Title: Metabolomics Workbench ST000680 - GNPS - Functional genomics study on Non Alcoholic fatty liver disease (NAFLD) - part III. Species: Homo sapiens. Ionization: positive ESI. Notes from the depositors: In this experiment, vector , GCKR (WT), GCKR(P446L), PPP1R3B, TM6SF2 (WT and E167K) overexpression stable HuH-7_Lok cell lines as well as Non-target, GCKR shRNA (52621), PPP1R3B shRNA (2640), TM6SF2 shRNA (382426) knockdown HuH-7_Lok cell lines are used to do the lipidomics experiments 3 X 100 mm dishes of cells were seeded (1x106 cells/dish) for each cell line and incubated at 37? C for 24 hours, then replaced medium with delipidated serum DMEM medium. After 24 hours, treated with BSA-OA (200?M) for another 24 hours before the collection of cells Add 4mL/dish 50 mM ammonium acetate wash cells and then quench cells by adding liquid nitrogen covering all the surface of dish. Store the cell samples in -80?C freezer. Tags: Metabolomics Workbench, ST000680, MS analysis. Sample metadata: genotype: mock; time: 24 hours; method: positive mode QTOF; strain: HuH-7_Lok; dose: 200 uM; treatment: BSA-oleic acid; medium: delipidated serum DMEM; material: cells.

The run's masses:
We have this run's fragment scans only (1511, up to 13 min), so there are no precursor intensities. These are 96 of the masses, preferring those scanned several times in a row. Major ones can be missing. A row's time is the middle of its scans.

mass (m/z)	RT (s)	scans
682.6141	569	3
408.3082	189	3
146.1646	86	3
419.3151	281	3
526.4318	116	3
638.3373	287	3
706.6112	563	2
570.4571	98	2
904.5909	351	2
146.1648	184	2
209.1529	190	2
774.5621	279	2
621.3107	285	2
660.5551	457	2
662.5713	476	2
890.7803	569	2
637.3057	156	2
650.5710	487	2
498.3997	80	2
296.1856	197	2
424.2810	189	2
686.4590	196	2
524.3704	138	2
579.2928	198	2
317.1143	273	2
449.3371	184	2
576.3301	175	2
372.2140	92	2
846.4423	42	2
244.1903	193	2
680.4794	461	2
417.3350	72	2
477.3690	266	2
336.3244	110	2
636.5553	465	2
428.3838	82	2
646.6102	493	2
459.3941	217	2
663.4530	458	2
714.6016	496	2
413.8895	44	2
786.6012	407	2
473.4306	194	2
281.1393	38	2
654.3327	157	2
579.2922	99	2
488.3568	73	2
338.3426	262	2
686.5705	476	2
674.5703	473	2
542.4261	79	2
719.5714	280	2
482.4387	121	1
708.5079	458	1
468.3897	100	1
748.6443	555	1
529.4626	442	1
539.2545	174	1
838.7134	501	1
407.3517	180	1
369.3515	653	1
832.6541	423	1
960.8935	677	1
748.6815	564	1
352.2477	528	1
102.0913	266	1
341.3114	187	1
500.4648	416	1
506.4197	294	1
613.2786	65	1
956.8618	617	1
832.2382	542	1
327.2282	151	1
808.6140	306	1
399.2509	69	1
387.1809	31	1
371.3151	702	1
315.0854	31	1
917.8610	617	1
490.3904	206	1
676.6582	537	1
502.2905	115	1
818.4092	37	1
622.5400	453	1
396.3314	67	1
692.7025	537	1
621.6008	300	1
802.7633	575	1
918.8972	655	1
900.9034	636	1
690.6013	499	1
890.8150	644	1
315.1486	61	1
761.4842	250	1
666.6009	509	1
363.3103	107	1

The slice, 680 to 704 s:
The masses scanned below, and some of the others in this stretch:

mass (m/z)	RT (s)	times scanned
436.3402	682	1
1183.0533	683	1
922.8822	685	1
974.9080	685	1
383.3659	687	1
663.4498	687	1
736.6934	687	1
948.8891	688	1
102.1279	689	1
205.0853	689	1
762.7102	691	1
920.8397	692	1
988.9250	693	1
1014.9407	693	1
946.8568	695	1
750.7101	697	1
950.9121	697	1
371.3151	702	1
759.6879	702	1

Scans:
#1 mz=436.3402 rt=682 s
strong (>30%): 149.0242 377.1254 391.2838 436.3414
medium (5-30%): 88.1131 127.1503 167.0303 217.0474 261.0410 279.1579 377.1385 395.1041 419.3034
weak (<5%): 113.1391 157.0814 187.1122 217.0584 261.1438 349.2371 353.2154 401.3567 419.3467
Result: Ion formula probably C26H46NO4+. The call may need more than this one scan.

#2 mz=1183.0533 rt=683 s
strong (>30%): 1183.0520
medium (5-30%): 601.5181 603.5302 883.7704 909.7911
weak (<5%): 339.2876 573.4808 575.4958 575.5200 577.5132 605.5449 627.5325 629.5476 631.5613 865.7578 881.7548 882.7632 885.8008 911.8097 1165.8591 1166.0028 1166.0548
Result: Ion C75H140NO8+, likely [M+NH4]+ of C75H136O8; structure open.

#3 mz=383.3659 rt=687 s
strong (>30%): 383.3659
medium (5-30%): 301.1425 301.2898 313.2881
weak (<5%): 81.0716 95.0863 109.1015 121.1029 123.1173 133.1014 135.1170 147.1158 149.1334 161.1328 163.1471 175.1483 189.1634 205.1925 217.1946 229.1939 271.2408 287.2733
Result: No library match. Formula: undetermined. Small ions: 163.1471 C12H19+, 161.1328 C12H17+, 147.1158 C11H15+, 135.1170 C10H15+, 133.1014 C10H13+, 123.1173 C9H15+, 109.1015 C8H13+, 95.0863 C7H11+.

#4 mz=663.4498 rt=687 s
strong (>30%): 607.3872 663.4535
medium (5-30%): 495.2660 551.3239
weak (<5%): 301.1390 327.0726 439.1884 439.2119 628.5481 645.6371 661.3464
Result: Tentatively Tris(2,4-di-tert-butylphenyl)phosphate, CC(C)(C)c1ccc(OP(=O)(Oc2ccc(C(C)(C)C)cc2C(C)(C)C)Oc2ccc(C(C)(C)C)cc2C(C)(C)C)c(C(C)(C)C)c1 (C42H63O4P, [M+H]+). A better scan would help confirm this.
Possible structures for C42H63O4P [M+H]+ (probability): Tris(2,4-di-tert-butylphenyl)phosphate, CC(C)(C)c1ccc(OP(=O)(Oc2ccc(C(C)(C)C)cc2C(C)(C)C)Oc2ccc(C(C)(C)C)cc2C(C)(C)C)c(C(C)(C)C)c1 54%; tris(3,5-ditert-butylphenyl) phosphate, CC(C)(C)c1cc(OP(=O)(Oc2cc(C(C)(C)C)cc(C(C)(C)C)c2)Oc2cc(C(C)(C)C)cc(C(C)(C)C)c2)cc(C(C)(C)C)c1 3%; none of these 43%
Peak formulas, by exact mass: 495.2660: C30H40O4P+; 607.3872: C38H56O4P+; 663.4535: C42H64O4P+ (precursor)

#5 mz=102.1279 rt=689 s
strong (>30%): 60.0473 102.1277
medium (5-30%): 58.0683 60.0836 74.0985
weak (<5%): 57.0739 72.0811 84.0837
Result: Ion formula probably C6H16N+.

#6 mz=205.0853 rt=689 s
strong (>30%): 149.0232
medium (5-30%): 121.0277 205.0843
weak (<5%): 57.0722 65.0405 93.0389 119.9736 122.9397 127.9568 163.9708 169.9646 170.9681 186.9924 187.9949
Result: Likely Monobutyl phthalate, CCCCOC(=O)c1ccccc1C(=O)O or a close isomer (C12H14O4, [M+H-H2O]+).
Possible structures for C12H14O4 [M+H-H2O]+ (probability): Monobutyl phthalate, CCCCOC(=O)c1ccccc1C(=O)O 39%; none of these 61%
Peak formulas, by exact mass: 121.0277: C7H5O2+; 149.0232: C8H5O3+; 205.0843: C12H13O3+ (precursor)

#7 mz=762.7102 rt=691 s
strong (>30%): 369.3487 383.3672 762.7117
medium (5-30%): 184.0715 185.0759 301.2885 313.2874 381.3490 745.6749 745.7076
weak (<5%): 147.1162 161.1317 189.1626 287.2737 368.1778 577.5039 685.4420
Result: Ion formula C52H92NO2+; adduct and structure open.

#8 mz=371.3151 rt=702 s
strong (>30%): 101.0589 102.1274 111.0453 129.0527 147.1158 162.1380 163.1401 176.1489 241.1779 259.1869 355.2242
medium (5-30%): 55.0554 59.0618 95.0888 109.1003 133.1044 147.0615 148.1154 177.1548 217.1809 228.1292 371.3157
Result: Ion formula probably C22H43O4+.

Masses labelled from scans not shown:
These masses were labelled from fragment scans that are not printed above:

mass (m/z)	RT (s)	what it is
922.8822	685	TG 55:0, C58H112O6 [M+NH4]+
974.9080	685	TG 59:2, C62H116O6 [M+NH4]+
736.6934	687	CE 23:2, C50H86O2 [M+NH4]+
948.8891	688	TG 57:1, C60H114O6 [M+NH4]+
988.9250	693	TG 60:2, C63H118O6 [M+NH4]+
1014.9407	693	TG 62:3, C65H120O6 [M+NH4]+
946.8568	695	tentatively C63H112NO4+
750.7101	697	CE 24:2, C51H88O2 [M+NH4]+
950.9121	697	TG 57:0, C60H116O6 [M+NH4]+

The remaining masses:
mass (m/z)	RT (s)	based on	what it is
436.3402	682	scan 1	tentatively C26H46NO4+
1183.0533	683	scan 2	probably C75H136O8 [M+NH4]+
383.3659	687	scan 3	unassigned
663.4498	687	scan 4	tentatively Tris(2,4-di-tert-butylphenyl)phosphate, C42H63O4P [M+H]+, usually a lab contaminant
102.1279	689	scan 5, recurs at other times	tentatively C6H16N+ (perhaps background, or a peak's tail)
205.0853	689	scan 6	likely Monobutyl phthalate or an isomer, C12H14O4 [M+H-H2O]+, usually a lab contaminant
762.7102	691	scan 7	probably C52H92NO2+
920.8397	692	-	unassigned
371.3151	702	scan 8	tentatively C22H43O4+
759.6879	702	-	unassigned